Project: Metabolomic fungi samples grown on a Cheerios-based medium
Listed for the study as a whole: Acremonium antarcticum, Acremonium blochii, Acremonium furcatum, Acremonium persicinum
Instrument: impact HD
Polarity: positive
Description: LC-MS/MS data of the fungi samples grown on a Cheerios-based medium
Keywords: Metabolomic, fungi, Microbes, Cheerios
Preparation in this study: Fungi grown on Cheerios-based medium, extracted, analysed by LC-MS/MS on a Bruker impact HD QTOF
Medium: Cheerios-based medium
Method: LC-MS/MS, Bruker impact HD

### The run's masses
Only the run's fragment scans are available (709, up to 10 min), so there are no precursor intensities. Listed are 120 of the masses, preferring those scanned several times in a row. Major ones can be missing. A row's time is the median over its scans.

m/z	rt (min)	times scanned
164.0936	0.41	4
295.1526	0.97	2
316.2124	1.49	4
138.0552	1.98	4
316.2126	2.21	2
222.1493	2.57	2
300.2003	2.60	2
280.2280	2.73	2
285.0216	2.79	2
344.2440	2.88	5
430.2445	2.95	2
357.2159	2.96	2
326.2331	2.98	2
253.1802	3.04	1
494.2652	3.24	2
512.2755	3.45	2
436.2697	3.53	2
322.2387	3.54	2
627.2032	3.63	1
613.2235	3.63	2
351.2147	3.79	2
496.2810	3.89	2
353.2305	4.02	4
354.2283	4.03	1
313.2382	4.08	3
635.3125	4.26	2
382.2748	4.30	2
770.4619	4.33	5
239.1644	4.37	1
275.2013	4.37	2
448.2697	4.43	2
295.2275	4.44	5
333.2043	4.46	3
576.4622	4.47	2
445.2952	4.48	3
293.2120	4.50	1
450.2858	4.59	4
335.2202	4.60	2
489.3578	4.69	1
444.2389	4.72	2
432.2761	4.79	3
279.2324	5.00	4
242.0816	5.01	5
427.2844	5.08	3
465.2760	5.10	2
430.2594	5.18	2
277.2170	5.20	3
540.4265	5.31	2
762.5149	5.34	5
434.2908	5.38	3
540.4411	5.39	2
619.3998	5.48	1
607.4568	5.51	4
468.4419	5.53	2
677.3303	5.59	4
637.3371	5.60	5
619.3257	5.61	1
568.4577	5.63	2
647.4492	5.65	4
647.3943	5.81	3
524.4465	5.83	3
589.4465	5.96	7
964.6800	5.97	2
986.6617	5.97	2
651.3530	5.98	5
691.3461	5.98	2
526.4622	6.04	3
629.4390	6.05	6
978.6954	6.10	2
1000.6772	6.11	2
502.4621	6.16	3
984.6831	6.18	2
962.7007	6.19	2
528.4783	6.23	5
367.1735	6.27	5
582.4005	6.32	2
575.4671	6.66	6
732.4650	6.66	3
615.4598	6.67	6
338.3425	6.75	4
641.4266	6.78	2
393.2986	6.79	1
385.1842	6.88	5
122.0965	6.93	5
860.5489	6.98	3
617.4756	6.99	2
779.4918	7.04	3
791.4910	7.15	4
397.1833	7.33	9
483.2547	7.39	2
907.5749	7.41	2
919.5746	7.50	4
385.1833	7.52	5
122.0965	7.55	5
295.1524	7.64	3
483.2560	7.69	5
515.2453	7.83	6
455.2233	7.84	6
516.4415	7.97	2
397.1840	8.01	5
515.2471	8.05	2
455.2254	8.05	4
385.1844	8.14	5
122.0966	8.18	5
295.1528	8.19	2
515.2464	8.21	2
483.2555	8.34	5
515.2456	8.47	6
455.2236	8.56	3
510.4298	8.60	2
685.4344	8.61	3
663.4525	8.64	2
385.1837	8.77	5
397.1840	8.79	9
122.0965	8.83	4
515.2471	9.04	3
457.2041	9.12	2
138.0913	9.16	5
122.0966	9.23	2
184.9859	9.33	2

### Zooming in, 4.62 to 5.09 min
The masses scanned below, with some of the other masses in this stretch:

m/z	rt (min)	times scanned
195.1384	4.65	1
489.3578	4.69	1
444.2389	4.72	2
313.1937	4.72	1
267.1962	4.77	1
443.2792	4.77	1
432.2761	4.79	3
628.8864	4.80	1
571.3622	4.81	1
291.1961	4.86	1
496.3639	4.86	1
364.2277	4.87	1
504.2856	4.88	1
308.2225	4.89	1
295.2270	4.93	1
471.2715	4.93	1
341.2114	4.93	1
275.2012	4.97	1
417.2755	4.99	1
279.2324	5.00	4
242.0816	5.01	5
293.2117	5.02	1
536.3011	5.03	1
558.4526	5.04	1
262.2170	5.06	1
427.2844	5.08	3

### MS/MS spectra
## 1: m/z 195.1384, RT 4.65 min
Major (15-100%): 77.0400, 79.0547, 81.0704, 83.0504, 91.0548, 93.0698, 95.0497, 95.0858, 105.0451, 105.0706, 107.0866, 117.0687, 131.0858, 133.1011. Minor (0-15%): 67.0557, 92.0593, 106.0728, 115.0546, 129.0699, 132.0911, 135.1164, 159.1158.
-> Ion formula C12H19O2+; adduct and structure open.
Fragment ions:
  135.1164: C10H15+ (C2H4O2 lost)
  133.1011: C10H13+ (C2H6O2 lost)
  131.0858: C10H11+
  129.0699: C10H9+
  115.0546: C9H7+
  107.0866: C8H11+ (C4H8O2 lost)
  105.0706: C8H9+ (C4H10O2 lost)
  95.0858: C7H11+
  95.0497: C6H7O+
  93.0698: C7H9+
  91.0548: C7H7+
  81.0704: C6H9+
  79.0547: C6H7+

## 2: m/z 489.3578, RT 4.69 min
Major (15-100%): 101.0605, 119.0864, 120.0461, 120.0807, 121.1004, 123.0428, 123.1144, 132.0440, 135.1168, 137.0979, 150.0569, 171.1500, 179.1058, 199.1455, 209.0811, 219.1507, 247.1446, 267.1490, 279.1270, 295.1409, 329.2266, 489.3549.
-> By mass alone: 171.1500 C9H19N2O+, 135.1168 C10H15+, 120.0807 C8H10N+, 119.0864 C9H11+, 101.0605 C5H9O2+. Commonly read as 120.0807 (phenylalanine immonium), though other structures fit.

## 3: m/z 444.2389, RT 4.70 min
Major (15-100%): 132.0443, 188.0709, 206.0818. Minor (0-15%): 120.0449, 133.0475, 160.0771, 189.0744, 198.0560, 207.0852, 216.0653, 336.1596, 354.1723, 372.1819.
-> C25H34NO6+; most likely C25H33NO6 as [M+H]+. No structure assigned.
Ranked candidates for C25H33NO6 [M+H]+:
  CCCCCOC(=O)C1=C(C)NC2=C(C(=O)CCC2)C1c1cc(OC)c(OC)c(OC)c1: 0.06
  CCCCCOC(=O)C1=C(C)NC2=C(C(=O)CCC2)C1c1ccc(OC)c(OC)c1OC: 0.04
  CCCCCOC(=O)C1=C(C)NC2=C(C(=O)CCC2)C1c1cc(O)c(OCC)c(OC)c1 (in silico): 0.04
  other: 0.86
Fragment ions:
  372.1819: C21H26NO5+ (C4H8O lost)
  206.0818: C11H12NO3+
  188.0709: C11H10NO2+
  132.0443: C8H6NO+
  120.0449: C7H6NO+

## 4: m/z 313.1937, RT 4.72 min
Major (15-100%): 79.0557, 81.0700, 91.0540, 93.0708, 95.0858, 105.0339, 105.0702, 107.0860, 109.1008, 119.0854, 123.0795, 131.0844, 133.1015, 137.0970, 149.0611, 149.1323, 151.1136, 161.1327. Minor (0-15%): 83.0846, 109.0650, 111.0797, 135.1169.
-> By mass alone: 161.1327 C12H17+, 149.1323 C11H17+, 137.0970 C9H13O+, 135.1169 C10H15+, 133.1015 C10H13+, 119.0854 C9H11+, 109.1008 C8H13+, 109.0650 C7H9O+, 107.0860 C8H11+, 105.0702 C8H9+, 95.0858 C7H11+, 91.0540 C7H7+, 81.0700 C6H9+. Commonly read as 91.0540 (benzyl or tropylium), though other structures fit.

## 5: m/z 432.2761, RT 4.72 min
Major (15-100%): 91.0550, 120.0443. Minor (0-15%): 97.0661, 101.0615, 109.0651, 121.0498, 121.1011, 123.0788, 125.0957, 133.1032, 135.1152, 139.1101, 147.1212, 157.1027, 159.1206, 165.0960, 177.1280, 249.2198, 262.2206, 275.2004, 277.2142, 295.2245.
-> Best ion formula, uncertain: C25H38NO5+.
Fragment ions:
  275.2004: C18H27O2+
  177.1280: C12H17O+
  125.0957: C8H13O+
  121.1011: C9H13+
  120.0443: C7H6NO+
  109.0651: C7H9O+
  91.0550: C7H7+

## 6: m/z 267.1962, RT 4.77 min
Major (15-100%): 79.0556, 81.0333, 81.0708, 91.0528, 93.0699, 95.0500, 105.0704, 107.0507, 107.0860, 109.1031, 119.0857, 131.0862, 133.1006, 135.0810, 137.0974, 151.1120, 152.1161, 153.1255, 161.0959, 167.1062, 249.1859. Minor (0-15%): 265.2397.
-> Ion formula C16H27O3+; adduct and structure open.
Fragment ions:
  249.1859: C16H25O2+ (H2O lost)
  167.1062: C10H15O2+
  151.1120: C10H15O+
  135.0810: C9H11O+
  133.1006: C10H13+
  131.0862: C10H11+
  119.0857: C9H11+
  107.0860: C8H11+
  105.0704: C8H9+
  95.0500: C6H7O+
  93.0699: C7H9+
  81.0708: C6H9+
  81.0333: C5H5O+

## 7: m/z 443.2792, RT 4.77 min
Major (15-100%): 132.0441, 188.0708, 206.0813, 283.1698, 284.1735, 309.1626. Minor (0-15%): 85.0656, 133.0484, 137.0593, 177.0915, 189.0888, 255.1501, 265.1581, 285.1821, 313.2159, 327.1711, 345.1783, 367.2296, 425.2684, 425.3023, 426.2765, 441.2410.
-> Ion formula C27H39O5+; adduct and structure open. This scan alone may not settle the call. Some main peaks are unassigned, so the spectrum may be mixed.

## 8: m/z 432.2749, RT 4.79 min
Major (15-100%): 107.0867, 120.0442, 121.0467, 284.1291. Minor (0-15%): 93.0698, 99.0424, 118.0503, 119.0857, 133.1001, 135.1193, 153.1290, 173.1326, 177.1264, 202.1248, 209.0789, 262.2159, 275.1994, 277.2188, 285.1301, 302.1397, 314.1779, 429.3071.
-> Best ion formula, uncertain: C25H38NO5+.
Fragment ions:
  302.1397: C17H20NO4+
  262.2159: C17H28NO+
  173.1326: C13H17+
  120.0442: C7H6NO+
  119.0857: C9H11+
  118.0503: C4H8NO3+
  107.0867: C8H11+
  93.0698: C7H9+

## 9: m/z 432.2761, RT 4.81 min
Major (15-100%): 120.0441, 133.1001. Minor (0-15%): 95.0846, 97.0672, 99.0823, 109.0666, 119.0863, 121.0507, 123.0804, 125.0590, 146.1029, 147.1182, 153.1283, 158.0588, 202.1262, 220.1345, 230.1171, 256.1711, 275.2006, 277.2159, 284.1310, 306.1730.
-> Best ion formula, uncertain: C25H38NO5+.
Fragment ions:
  277.2159: C18H29O2+
  275.2006: C18H27O2+
  256.1711: C17H22NO+
  230.1171: C14H16NO2+
  220.1345: C13H18NO2+
  153.1283: C10H17O+
  125.0590: C7H9O2+
  121.0507: C4H9O4+
  120.0441: C7H6NO+
  119.0863: C9H11+

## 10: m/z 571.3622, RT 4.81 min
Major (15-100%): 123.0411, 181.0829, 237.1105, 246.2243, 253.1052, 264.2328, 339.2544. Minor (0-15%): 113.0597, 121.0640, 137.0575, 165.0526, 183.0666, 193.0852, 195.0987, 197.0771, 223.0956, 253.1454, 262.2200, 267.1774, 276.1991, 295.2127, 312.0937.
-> Best ion formula, uncertain: C34H51O7+. This scan alone may not settle the call. Some main peaks are unassigned, so the spectrum may be mixed.

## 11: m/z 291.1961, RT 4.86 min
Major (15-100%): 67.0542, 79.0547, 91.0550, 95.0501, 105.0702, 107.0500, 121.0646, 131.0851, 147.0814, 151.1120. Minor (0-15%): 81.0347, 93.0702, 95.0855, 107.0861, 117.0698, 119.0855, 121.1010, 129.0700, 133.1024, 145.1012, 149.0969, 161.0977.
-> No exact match. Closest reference: FA 18:3;O2 ([M+H-H2O]+ 293.2111), shifted by -2.0157 (-H2). 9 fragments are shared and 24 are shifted. That gives C18H27O3+. The formula is firmer than the structure.
Fragment ions:
  151.1120: C10H15O+
  149.0969: C10H13O+
  147.0814: C10H11O+
  145.1012: C11H13+
  131.0851: C10H11+
  129.0700: C10H9+
  121.1010: C9H13+
  121.0646: C8H9O+
  119.0855: C9H11+
  117.0698: C9H9+
  107.0861: C8H11+
  107.0500: C7H7O+
  105.0702: C8H9+
  95.0855: C7H11+
  95.0501: C6H7O+
  93.0702: C7H9+
  91.0550: C7H7+
  79.0547: C6H7+
  67.0542: C5H7+

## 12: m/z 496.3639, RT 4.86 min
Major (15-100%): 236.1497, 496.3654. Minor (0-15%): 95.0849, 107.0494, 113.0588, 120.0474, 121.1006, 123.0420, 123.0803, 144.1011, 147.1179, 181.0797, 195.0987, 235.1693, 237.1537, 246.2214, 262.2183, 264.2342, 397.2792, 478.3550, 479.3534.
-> [M+H]+ of LDGTS 18:3, C28H49NO6 (rule-based lipid annotation).
Fragment ions:
  496.3654: C28H50NO6+ (precursor)
  478.3550: C28H48NO5+ (H2O lost)
  246.2214: C17H28N+
  236.1497: C10H22NO5+
  235.1693: C15H23O2+
  107.0494: C7H7O+

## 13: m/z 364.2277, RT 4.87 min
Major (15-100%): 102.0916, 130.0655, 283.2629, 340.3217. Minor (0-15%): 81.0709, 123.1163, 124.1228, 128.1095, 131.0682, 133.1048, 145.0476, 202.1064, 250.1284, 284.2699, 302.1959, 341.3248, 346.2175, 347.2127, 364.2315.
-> C24H30NO2+; most likely C24H29NO2 as [M+H]+. No structure assigned.
Fragment ions:
  364.2315: C24H30NO2+ (precursor)
  346.2175: C24H28NO+ (H2O lost)
  130.0655: C9H8N+
  123.1163: C9H15+
  102.0916: C5H12NO+

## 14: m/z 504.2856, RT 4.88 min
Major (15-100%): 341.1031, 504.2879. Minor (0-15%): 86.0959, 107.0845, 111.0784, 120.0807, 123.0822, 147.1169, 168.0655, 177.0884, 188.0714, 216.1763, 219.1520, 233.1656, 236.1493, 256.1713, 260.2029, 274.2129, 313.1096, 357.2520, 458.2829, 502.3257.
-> By mass alone: 147.1169 C11H15+, 120.0807 C8H10N+, 86.0959 C5H12N+. Commonly read as 120.0807 (phenylalanine immonium), though other structures fit.

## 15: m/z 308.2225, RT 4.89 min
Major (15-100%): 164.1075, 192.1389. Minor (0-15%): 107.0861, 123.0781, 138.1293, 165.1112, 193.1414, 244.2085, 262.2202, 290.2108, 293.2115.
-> C18H30NO3+; most likely C18H29NO3 as [M+H]+. No structure assigned.
Ranked candidates for C18H29NO3 [M+H]+:
  CCCCCc1ccc(C(=O)CCCCCCCC(=O)O)[nH]1 (in silico): 0.15
  other: 0.85
Fragment ions:
  290.2108: C18H28NO2+ (H2O lost)
  192.1389: C12H18NO+
  164.1075: C10H14NO+
  107.0861: C8H11+

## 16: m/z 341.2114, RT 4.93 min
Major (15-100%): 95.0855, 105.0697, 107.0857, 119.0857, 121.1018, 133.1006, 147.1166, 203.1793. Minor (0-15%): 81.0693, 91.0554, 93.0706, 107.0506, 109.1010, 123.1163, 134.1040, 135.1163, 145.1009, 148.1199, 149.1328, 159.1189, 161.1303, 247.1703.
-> Ion formula C22H29O3+; adduct and structure open.
Fragment ions:
  247.1703: C16H23O2+ (C6H6O lost)
  203.1793: C15H23+
  149.1328: C11H17+
  147.1166: C11H15+
  145.1009: C11H13+
  135.1163: C10H15+
  133.1006: C10H13+
  123.1163: C9H15+
  121.1018: C9H13+
  119.0857: C9H11+
  109.1010: C8H13+
  107.0857: C8H11+
  105.0697: C8H9+
  95.0855: C7H11+
  93.0706: C7H9+
  81.0693: C6H9+

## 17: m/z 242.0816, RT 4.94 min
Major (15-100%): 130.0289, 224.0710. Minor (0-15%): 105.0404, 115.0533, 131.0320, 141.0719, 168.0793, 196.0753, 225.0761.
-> Neutral losses: H2O to 224.0710, CH2O2 to 196.0753. Tentative formulas, best first: C14H12NO3+ 0.98. If right, neutral C14H11NO3, [M+H]+. Assuming C14H12NO3+: peaks explained: 224.0710 C14H10NO2+, 196.0753 C13H10NO+.

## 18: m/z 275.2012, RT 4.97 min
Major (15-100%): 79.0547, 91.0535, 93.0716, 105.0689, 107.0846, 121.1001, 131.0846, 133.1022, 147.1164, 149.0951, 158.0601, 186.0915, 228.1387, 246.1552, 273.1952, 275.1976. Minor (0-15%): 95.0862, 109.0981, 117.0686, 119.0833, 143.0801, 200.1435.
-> Ion formula C18H27O2+; adduct and structure open.

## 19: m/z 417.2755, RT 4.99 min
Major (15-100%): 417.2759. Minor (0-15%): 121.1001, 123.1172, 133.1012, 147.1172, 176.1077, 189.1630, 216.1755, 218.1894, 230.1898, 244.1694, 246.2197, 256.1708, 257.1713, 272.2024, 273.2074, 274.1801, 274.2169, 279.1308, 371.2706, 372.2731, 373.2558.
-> Best ion formula, uncertain: C24H37N2O4+.
Fragment ions:
  417.2759: C24H37N2O4+ (precursor)
  371.2706: C23H35N2O2+ (CH2O2 lost)
  274.2169: C18H28NO+
  274.1801: C17H24NO2+
  272.2024: C18H26NO+
  256.1708: C17H22NO+
  244.1694: C16H22NO+
  230.1898: C16H24N+
  216.1755: C15H22N+
  176.1077: C11H14NO+
  147.1172: C11H15+
  133.1012: C10H13+
  123.1172: C9H15+

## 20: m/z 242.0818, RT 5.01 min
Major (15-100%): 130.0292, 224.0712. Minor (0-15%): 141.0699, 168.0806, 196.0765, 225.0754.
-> Ion formula C14H12NO3+; adduct and structure open.
Fragment ions:
  224.0712: C14H10NO2+ (H2O lost)
  196.0765: C13H10NO+ (CH2O2 lost)
  168.0806: C12H10N+ (C2H2O3 lost)
  141.0699: C11H9+

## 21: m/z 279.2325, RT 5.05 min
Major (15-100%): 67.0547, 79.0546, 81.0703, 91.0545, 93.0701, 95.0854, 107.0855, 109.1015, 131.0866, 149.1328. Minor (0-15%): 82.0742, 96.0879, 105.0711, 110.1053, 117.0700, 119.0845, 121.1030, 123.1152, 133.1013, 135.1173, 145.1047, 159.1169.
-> Ion formula C18H31O2+; adduct and structure open.
Fragment ions:
  149.1328: C11H17+
  135.1173: C10H15+
  133.1013: C10H13+
  131.0866: C10H11+
  117.0700: C9H9+
  109.1015: C8H13+
  107.0855: C8H11+
  95.0854: C7H11+
  93.0701: C7H9+
  91.0545: C7H7+
  81.0703: C6H9+
  79.0546: C6H7+
  67.0547: C5H7+

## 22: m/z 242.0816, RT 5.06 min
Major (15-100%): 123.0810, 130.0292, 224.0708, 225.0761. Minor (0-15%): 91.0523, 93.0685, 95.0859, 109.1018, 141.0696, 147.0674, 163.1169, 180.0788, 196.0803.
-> Ion formula C14H12NO3+; adduct and structure open.
Fragment ions:
  224.0708: C14H10NO2+ (H2O lost)
  141.0696: C11H9+

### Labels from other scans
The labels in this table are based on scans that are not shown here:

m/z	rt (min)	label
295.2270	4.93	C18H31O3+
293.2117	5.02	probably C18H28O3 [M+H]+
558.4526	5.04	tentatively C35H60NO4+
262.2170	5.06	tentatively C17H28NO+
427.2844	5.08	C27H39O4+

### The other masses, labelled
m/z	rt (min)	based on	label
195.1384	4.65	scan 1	C12H19O2+
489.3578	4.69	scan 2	unknown
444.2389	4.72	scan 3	probably C25H33NO6 [M+H]+
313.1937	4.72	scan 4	unknown
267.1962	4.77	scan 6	C16H27O3+
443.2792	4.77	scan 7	probably C27H39O5+ (the spectrum may be mixed)
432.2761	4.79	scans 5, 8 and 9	tentatively C25H38NO5+
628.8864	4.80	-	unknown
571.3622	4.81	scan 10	tentatively C34H51O7+ (the spectrum may be mixed)
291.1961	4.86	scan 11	C18H27O3+
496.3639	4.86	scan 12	LDGTS 18:3, C28H49NO6 [M+H]+
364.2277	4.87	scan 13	probably C24H29NO2 [M+H]+
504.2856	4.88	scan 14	unknown
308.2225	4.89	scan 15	probably C18H29NO3 [M+H]+
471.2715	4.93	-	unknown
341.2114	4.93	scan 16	C22H29O3+
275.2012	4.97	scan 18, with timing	probably [M+H-H2O]+ of the molecule that gives 293.2117 (C18H28O3)
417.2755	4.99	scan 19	tentatively C24H37N2O4+
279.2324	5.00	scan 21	C18H31O2+
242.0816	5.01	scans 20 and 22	C14H12NO3+
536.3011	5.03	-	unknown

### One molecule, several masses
- At 5.02 min, 2 masses probably come from one molecule, C18H28O3: 293.2117 [M+H]+ and 275.2012 [M+H-H2O]+.